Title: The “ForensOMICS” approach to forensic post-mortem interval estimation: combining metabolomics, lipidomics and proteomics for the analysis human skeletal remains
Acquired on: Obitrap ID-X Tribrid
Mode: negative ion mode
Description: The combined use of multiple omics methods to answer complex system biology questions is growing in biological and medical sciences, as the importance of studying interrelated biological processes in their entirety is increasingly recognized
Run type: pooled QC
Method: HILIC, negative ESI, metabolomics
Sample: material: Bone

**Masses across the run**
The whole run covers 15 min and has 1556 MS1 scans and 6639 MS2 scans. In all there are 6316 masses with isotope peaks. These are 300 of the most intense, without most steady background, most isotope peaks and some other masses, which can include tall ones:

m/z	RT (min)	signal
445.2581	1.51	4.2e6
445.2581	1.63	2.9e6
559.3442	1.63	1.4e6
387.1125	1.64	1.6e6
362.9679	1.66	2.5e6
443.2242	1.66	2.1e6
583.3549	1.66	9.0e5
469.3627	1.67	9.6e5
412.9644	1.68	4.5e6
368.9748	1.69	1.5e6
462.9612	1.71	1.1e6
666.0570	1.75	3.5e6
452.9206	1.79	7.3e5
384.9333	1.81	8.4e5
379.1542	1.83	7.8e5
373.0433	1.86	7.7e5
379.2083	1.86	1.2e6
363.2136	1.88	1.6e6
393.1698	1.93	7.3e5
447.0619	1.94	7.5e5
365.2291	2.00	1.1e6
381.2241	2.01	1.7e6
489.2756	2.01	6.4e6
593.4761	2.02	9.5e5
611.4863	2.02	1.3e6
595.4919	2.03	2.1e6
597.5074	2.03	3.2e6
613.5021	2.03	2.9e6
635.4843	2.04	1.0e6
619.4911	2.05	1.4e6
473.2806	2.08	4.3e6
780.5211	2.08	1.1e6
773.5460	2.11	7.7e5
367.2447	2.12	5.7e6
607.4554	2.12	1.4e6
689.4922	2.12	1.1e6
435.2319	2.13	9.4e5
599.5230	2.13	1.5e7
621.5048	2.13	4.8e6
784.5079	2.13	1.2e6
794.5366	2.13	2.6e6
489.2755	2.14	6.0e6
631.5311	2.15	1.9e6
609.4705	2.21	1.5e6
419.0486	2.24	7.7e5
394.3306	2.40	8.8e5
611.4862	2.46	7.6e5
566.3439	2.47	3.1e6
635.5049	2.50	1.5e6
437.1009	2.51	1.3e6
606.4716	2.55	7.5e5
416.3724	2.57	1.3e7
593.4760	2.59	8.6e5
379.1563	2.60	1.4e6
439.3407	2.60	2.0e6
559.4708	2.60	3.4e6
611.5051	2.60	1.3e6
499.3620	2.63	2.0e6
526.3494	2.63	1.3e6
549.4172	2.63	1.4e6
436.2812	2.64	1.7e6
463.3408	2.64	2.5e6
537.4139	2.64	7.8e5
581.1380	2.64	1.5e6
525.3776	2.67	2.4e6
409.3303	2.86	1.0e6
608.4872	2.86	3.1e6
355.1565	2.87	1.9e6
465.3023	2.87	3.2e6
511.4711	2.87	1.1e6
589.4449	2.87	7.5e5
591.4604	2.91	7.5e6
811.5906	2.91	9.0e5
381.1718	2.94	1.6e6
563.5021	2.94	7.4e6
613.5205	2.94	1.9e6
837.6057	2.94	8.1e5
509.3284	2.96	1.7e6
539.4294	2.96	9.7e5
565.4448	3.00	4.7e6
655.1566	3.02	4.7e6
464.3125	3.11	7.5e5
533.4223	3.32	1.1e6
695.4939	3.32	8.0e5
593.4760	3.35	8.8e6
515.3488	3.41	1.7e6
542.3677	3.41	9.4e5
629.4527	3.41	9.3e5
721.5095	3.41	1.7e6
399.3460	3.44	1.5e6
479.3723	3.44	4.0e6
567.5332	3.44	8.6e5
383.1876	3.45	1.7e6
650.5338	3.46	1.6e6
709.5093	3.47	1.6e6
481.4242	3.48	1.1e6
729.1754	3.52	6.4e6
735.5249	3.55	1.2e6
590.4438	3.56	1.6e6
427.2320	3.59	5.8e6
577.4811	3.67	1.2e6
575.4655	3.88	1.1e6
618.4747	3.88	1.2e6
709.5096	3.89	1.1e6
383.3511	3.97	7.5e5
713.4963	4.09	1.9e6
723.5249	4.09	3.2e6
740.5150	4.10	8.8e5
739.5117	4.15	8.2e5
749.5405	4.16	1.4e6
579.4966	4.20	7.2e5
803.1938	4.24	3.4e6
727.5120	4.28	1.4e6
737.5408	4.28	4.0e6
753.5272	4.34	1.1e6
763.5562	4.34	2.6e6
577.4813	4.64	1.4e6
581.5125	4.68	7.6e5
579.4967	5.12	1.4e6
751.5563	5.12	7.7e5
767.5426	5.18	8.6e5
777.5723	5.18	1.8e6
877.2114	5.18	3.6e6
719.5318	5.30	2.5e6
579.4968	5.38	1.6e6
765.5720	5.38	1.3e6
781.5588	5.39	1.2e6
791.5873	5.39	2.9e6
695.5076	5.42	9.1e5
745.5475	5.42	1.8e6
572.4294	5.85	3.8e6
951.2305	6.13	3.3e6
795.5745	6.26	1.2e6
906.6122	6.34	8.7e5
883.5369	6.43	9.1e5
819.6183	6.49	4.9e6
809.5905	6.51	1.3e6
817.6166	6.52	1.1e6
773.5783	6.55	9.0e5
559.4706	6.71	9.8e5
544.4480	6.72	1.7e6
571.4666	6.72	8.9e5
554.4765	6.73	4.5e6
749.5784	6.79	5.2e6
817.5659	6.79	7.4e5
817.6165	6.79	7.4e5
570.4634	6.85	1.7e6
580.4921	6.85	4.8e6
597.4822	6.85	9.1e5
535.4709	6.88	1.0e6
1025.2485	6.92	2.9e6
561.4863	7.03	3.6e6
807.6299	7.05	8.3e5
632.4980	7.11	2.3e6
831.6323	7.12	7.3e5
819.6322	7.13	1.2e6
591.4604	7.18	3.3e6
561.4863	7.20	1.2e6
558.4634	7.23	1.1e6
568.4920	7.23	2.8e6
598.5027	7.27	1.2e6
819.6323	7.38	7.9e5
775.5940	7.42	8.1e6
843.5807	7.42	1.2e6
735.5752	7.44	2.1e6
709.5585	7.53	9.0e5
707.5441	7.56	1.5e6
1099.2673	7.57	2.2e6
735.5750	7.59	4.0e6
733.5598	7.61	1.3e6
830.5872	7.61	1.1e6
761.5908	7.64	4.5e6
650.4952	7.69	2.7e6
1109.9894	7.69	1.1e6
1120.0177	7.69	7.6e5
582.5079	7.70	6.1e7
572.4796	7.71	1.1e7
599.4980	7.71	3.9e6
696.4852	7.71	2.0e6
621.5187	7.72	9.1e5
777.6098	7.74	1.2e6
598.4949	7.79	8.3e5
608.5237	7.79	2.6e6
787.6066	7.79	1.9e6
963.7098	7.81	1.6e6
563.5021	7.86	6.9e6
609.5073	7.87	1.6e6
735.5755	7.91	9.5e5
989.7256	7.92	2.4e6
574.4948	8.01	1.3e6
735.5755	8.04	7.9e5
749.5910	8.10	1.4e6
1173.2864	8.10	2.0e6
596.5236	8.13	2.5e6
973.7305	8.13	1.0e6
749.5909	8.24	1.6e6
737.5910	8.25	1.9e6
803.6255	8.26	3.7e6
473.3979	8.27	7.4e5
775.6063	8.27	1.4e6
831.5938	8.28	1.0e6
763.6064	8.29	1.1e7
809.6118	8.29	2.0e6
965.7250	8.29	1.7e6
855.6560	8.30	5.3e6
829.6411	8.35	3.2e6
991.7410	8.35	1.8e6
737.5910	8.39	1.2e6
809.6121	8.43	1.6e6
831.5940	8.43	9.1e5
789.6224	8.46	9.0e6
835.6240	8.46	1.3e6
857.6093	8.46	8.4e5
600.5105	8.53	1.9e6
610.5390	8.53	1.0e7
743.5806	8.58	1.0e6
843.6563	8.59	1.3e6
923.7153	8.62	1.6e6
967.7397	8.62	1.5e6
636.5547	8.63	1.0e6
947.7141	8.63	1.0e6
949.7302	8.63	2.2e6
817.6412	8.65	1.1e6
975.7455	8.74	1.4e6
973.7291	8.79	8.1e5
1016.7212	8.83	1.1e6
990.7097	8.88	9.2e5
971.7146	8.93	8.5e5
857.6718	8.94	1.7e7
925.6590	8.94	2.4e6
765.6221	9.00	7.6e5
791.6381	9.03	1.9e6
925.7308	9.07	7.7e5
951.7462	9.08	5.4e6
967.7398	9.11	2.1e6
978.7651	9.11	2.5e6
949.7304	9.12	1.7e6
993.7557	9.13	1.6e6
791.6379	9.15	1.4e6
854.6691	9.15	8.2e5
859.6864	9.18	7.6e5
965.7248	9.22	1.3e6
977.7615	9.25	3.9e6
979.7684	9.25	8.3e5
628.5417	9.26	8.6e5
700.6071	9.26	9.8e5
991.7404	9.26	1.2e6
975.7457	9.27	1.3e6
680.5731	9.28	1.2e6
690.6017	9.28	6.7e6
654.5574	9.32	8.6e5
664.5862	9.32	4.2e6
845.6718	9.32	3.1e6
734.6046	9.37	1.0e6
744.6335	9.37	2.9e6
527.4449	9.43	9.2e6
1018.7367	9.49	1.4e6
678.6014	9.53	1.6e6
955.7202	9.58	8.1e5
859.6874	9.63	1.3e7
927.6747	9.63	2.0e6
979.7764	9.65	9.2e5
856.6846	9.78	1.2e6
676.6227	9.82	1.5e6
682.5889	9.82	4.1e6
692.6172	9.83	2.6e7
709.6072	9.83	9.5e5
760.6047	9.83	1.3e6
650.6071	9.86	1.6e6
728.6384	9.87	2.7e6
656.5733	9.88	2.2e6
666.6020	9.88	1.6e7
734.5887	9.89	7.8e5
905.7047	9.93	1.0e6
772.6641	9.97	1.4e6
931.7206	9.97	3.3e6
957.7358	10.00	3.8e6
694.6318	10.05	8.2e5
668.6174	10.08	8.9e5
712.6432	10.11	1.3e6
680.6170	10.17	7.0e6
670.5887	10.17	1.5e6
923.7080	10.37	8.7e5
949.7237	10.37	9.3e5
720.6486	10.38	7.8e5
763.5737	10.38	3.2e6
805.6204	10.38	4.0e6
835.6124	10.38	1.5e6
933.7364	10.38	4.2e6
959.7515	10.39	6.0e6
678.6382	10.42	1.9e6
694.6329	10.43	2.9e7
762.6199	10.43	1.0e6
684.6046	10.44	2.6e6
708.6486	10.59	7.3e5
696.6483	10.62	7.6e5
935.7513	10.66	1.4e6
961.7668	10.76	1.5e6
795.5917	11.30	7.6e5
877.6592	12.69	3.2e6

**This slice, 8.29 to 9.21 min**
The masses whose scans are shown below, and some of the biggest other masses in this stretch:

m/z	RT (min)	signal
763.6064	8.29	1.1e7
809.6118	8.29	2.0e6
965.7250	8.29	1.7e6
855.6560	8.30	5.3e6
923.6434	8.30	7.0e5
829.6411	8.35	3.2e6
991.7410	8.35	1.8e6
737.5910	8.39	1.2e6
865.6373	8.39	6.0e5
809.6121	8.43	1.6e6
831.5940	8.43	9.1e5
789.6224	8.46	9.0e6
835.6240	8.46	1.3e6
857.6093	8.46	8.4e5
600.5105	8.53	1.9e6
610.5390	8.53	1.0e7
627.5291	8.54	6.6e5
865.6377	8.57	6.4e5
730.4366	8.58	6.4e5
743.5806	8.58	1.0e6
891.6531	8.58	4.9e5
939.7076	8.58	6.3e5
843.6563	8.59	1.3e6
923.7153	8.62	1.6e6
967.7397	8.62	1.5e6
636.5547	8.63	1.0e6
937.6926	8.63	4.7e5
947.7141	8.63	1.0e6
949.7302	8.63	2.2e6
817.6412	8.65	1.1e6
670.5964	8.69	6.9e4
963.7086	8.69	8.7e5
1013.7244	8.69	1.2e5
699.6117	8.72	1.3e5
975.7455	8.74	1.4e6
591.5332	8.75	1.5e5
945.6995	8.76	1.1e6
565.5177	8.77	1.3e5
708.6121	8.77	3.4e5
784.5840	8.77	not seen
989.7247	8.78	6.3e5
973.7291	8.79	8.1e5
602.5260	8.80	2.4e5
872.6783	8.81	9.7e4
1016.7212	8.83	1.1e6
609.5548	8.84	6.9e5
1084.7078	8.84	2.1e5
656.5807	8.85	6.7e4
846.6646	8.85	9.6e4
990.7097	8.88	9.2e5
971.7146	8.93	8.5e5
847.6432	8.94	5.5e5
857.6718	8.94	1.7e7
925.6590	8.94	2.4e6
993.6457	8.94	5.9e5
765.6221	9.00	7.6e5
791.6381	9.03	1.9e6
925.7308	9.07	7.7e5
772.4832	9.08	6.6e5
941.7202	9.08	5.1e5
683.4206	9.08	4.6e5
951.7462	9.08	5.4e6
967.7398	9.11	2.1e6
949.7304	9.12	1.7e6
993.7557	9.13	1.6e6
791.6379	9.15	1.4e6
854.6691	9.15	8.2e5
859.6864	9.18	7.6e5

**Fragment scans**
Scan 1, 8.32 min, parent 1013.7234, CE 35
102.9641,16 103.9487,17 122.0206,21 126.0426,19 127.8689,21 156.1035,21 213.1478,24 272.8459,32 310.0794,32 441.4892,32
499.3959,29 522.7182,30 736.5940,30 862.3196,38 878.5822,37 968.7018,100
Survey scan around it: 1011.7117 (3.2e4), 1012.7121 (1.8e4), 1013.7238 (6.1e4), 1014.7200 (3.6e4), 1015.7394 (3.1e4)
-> Losses from the precursor: CH3NO to 968.7018. Formula: undetermined. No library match.

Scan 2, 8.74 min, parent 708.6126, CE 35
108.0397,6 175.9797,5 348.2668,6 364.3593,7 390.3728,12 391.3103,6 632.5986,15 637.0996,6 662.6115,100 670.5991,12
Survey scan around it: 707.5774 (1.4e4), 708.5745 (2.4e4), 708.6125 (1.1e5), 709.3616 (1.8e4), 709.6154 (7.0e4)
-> Tentatively the lipid Cer 42:2;O3 (C42H81NO4, [M+HCOO]-).
Assigned peaks:
- 348.2668 C25H34N-
- 364.3593 C24H46NO-
- 390.3728 C26H48NO-
- 632.5986 C41H78NO3-
- 662.6115 C42H80NO4-
- 670.5991 C40H80NO6-

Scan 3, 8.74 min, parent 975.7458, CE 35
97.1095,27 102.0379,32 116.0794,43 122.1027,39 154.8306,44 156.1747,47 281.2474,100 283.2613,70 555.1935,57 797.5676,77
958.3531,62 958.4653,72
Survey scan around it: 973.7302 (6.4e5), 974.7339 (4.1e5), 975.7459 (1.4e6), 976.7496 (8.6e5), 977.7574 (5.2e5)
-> Ion formula probably C65H99O6-. This scan alone may not settle the call. Much of the strong signal is not assigned to this ion.

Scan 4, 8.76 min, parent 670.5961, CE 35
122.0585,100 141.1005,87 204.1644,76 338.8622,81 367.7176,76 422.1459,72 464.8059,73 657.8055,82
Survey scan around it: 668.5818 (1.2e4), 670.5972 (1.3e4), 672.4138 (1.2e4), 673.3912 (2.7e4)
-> Ion formula probably C40H80NO6-. This scan alone may not settle the call. Much of the strong signal is not assigned to this ion.

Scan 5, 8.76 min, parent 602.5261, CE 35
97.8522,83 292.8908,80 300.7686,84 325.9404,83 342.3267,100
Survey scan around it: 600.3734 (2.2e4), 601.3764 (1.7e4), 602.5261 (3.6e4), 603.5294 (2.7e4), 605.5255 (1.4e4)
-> Likely inorganic or metal-containing ion.

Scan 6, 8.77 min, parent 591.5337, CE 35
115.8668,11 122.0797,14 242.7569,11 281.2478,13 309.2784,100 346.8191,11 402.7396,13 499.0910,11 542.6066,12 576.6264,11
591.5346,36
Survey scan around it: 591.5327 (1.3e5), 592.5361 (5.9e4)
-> Ion formula probably C38H71O4-.
Chance of each structure for C38H72O4 [M-H]-:
- 15% 3-[(Z)-icos-11-enoyl]oxyoctadecanoic acid, CCCCCCCCC=CCCCCCCCCCC(=O)OC(CCCCCCCCCCCCCCC)CC(=O)O
- 8% 9-[(Z)-icos-11-enoyl]oxyoctadecanoic acid, CCCCCCCCC=CCCCCCCCCCC(=O)OC(CCCCCCCCC)CCCCCCCC(=O)O
- 8% 7-[(Z)-icos-11-enoyl]oxyoctadecanoic acid, CCCCCCCCC=CCCCCCCCCCC(=O)OC(CCCCCCCCCCC)CCCCCC(=O)O
- 6% 11-[(Z)-icos-11-enoyl]oxyoctadecanoic acid, CCCCCCCCC=CCCCCCCCCCC(=O)OC(CCCCCCC)CCCCCCCCCC(=O)O
- 6% 8-[(Z)-icos-11-enoyl]oxyoctadecanoic acid, CCCCCCCCC=CCCCCCCCCCC(=O)OC(CCCCCCCCCC)CCCCCCC(=O)O
- 57% other
Assigned peaks:
- 281.2478 C18H33O2-
- 309.2784 C20H37O2-
- 591.5346 precursor

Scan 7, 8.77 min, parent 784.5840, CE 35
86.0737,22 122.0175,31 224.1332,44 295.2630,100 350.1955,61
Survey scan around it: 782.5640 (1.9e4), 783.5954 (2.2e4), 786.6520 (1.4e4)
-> Ion formula probably C44H83NO8P-.
Assigned peaks:
- 295.2630 C19H35O2-
- 350.1955 C19H28NO5-

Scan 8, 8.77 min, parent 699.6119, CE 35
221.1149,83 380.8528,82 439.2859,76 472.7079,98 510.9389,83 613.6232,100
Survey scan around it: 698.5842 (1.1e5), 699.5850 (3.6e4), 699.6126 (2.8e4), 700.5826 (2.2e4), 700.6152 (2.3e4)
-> Likely inorganic or metal-containing ion. The spectrum may be mixed.

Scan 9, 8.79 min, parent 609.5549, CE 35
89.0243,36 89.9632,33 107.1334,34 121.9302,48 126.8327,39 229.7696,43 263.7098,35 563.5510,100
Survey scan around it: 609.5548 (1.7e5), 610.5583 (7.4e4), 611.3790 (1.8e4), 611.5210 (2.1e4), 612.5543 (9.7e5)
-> Ion formula probably C37H73N2O4-. Much of the strong signal is not assigned to this ion.

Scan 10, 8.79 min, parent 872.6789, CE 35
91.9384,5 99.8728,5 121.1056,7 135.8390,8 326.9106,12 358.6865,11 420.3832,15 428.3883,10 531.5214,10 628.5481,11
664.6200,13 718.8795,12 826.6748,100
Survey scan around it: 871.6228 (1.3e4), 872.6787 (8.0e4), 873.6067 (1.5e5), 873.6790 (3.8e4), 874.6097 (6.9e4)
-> Ion formula probably C49H94NO11-. This scan alone may not settle the call.
Assigned peaks:
- 420.3832 C27H50NO2-
- 428.3883 C29H50NO-
- 628.5481 C37H74NO6-
- 664.6200 C42H82NO4-
- 826.6748 C48H92NO9-

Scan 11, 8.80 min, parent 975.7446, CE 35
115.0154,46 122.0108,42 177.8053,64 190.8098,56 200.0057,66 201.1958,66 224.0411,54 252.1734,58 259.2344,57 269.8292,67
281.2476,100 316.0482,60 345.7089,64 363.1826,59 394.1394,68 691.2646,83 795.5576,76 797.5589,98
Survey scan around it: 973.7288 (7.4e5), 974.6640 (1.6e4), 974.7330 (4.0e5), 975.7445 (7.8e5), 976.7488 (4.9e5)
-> Ion formula probably C65H99O6-. This scan alone may not settle the call. Much of the strong signal is not assigned to this ion.

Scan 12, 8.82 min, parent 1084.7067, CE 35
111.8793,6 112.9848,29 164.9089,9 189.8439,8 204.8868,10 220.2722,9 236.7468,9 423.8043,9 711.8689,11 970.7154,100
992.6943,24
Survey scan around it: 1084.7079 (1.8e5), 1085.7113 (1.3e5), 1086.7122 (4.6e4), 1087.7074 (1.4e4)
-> Ion formula probably C56H103NNaO17-. This ion alone may not settle the call.
Assigned peaks:
- 112.9848 C2H2NaO4-

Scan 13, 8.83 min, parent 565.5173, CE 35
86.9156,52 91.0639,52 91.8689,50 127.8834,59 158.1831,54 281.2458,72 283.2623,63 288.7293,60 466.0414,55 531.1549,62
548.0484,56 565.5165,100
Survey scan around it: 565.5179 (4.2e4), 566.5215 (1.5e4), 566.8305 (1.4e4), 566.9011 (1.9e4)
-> Composition C36H69O4-; not identified further. This scan alone may not settle the call. Much of the strong signal is not assigned to this ion.

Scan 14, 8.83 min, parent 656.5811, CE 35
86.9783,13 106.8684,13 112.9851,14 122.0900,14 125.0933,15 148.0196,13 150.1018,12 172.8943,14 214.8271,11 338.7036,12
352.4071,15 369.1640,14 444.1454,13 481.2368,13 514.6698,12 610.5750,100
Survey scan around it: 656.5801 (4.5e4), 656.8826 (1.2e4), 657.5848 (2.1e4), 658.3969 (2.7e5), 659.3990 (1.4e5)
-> Ion formula probably C39H78NO6-. Much of the strong signal is not assigned to this ion.

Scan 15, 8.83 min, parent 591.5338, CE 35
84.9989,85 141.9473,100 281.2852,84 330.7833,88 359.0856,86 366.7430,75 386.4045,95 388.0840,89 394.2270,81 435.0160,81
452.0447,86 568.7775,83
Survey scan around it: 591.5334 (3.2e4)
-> Ion formula probably C38H71O4-. This scan alone may not settle the call. Much of the strong signal is not assigned to this ion.

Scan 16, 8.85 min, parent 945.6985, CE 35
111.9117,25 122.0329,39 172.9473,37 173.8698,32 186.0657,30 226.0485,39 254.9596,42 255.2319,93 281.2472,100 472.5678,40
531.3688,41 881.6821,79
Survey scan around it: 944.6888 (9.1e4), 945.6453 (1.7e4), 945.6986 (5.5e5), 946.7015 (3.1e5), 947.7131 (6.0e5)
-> Ion formula probably C56H97O11-. This scan alone may not settle the call.
Assigned peaks:
- 255.2319 C16H31O2-
- 281.2472 C18H33O2-
- 531.3688 C32H51O6-
- 881.6821 C55H93O8-

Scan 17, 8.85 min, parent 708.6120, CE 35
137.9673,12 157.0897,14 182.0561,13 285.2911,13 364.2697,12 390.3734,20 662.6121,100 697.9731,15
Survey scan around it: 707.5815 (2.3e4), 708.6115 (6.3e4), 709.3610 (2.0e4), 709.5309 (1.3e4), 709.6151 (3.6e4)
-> Tentatively the lipid Cer 42:2;O3 (C42H81NO4, [M+HCOO]-).
Assigned peaks:
- 364.2697 C18H38NO6-
- 390.3734 C26H48NO-
- 662.6121 C42H80NO4-

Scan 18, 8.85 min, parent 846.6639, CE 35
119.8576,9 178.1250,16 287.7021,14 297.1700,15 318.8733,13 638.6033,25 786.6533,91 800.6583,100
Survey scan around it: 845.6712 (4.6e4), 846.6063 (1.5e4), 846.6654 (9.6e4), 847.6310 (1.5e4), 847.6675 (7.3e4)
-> Composition C47H92NO11-; not identified further. This scan alone may not settle the call.
Assigned peaks:
- 297.1700 C16H25O5-
- 638.6033 C40H80NO4-
- 800.6583 C46H90NO9-

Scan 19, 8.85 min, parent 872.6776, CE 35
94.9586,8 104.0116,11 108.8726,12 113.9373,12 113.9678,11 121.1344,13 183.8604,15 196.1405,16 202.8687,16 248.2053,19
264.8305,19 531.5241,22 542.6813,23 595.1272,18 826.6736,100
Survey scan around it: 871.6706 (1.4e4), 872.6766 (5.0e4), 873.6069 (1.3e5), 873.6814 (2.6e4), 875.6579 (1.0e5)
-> Ion formula probably C49H94NO11-. This scan alone may not settle the call.

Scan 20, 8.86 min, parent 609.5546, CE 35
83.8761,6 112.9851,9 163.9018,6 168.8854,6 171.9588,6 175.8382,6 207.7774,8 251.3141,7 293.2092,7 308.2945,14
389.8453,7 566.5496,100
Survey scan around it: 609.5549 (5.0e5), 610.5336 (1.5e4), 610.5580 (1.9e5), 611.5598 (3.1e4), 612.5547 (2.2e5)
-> Likely inorganic or metal-containing ion.

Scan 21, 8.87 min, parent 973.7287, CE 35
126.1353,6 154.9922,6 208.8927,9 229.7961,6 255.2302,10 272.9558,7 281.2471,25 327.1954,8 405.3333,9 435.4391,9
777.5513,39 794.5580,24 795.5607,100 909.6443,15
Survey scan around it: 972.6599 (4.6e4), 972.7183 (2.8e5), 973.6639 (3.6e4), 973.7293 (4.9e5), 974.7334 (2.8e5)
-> Ion formula probably C58H101O11-.
Assigned peaks:
- 255.2302 C16H31O2-
- 281.2471 C18H33O2-
- 327.1954 C21H27O3-
- 405.3333 C26H45O3-
- 777.5513 C45H77O10-
- 795.5607 C45H79O11-

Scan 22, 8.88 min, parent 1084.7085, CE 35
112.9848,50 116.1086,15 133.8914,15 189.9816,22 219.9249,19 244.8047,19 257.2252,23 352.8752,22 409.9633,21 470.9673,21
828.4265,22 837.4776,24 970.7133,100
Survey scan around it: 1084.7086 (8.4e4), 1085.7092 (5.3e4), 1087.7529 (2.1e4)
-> Ion formula probably C56H103NNaO17-. This ion alone may not settle the call.
Assigned peaks:
- 112.9848 C2H2NaO4-
- 116.1086 C6H14NO-
- 828.4265 C39H67NNaO16-

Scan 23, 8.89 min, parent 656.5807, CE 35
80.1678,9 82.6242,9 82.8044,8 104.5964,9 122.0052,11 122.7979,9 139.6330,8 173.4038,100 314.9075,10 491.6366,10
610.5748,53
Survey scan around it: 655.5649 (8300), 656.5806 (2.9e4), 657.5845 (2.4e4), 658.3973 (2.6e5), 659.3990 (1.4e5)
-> Ion formula probably C39H78NO6-. Much of the strong signal is not assigned to this ion.

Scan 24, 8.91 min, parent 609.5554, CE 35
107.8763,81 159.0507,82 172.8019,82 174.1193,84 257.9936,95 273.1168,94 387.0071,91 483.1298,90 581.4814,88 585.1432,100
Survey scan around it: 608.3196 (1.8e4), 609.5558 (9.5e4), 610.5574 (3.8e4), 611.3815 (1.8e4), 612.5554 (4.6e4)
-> Ion formula probably C37H73N2O4-. This scan alone may not settle the call. Much of the strong signal is not assigned to this ion.

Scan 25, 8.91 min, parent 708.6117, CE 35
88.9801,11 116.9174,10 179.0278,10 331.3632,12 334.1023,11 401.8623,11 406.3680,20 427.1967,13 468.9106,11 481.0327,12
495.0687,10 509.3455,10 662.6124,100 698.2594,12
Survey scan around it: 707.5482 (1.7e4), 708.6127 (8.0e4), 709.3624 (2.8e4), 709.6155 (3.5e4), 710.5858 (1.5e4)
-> Ion formula probably C43H82NO6-. This scan alone may not settle the call.

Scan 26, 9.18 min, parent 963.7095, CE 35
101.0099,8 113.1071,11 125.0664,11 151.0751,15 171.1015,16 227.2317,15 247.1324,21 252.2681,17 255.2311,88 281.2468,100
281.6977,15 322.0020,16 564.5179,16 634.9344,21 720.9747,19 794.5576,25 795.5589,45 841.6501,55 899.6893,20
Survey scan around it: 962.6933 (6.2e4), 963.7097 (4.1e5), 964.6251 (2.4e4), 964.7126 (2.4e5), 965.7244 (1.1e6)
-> Losses from the precursor: CH2O2 + H2O to 899.6893. Formula: undetermined. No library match.

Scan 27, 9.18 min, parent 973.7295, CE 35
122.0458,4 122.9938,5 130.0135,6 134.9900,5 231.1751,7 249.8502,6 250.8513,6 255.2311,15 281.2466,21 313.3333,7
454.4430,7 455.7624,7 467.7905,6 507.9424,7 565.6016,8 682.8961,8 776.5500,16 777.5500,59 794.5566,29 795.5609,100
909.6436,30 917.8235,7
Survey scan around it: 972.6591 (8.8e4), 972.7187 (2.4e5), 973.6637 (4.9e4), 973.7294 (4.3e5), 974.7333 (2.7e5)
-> Ion formula probably C58H101O11-.
Assigned peaks:
- 231.1751 C16H23O-
- 255.2311 C16H31O2-
- 281.2466 C18H33O2-
- 777.5500 C45H77O10-
- 795.5609 C45H79O11-

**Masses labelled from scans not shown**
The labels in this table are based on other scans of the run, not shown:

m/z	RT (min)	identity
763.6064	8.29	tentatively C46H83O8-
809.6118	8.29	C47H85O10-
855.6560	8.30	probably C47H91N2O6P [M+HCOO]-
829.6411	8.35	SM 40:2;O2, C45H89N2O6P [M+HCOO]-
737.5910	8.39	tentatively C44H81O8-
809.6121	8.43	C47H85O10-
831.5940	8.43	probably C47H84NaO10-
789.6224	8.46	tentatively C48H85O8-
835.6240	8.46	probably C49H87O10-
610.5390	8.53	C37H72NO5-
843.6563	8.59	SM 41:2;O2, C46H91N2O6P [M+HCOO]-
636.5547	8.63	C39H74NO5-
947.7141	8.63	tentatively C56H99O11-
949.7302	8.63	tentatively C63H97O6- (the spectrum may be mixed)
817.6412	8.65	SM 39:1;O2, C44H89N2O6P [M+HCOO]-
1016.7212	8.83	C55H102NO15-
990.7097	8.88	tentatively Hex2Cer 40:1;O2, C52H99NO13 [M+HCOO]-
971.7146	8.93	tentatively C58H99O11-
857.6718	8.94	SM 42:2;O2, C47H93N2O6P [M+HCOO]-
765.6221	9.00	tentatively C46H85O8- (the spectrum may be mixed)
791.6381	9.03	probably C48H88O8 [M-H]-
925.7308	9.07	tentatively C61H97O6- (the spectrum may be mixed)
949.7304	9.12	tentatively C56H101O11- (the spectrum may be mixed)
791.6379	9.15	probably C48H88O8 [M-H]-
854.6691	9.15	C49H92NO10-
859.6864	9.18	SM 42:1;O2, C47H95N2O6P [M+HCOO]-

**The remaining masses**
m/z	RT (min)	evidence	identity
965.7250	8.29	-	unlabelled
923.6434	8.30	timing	probably [M+HCOO+HCOONa]- of the molecule that gives 855.6560 (C47H91N2O6P)
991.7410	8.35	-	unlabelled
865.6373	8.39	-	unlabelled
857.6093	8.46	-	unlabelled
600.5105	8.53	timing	probably [M+Cl]- of the molecule that gives 610.5390 (C36H71NO3)
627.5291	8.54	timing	probably [M+NO3]- of the molecule that gives 610.5390 (C36H71NO3)
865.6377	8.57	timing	probably [M-H+HCOONa]- of the molecule that gives 843.6563 (SM 41:2;O2)
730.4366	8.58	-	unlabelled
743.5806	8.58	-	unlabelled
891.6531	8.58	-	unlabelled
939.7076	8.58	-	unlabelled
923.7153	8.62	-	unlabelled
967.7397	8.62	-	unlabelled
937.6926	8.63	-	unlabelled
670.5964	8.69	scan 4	tentatively C40H80NO6- (the spectrum may be mixed)
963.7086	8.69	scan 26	unlabelled
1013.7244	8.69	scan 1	unlabelled
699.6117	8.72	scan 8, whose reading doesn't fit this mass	unlabelled
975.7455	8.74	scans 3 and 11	tentatively C65H99O6- (the spectrum may be mixed)
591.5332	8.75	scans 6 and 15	tentatively C38H71O4-
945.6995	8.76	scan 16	tentatively C56H97O11-
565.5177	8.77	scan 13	probably C36H69O4- (the spectrum may be mixed)
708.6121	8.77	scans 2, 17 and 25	tentatively Cer 42:2;O3, C42H81NO4 [M+HCOO]-
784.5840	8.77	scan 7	tentatively C44H83NO8P- (not in the survey scan, so doubtful)
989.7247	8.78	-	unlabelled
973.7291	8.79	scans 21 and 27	tentatively C58H101O11-
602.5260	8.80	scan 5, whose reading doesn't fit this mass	unlabelled
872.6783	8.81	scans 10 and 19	tentatively C49H94NO11-
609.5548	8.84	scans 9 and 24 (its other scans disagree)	tentatively C37H73N2O4- (the spectrum may be mixed)
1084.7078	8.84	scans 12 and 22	tentatively C56H103NNaO17-
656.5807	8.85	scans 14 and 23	tentatively C39H78NO6- (the spectrum may be mixed)
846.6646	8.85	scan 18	probably C47H92NO11-
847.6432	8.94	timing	probably [M+Cl]- of the molecule that gives 857.6718 (SM 42:2;O2)
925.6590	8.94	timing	probably [M+HCOO+HCOONa]- of the molecule that gives 857.6718 (SM 42:2;O2)
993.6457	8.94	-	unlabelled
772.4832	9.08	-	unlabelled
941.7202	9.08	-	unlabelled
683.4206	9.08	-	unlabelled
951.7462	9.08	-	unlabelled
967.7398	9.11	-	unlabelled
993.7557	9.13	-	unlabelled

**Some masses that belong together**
- At 8.30 min, 2 masses probably come from one molecule, C47H91N2O6P: 855.6560 [M+HCOO]- and 923.6434 [M+HCOO+HCOONa]-.
- At 8.53 min, 3 masses probably come from one molecule, C36H71NO3: 610.5390 [M+HCOO]-, 600.5105 [M+Cl]- and 627.5291 [M+NO3]-.
- At 8.59 min, 2 masses probably come from one molecule, SM 41:2;O2 (C46H91N2O6P): 843.6563 [M+HCOO]- and 865.6377 [M-H+HCOONa]-.
- At 8.94 min, 3 masses probably come from one molecule, SM 42:2;O2 (C47H93N2O6P): 857.6718 [M+HCOO]-, 847.6432 [M+Cl]- and 925.6590 [M+HCOO+HCOONa]-.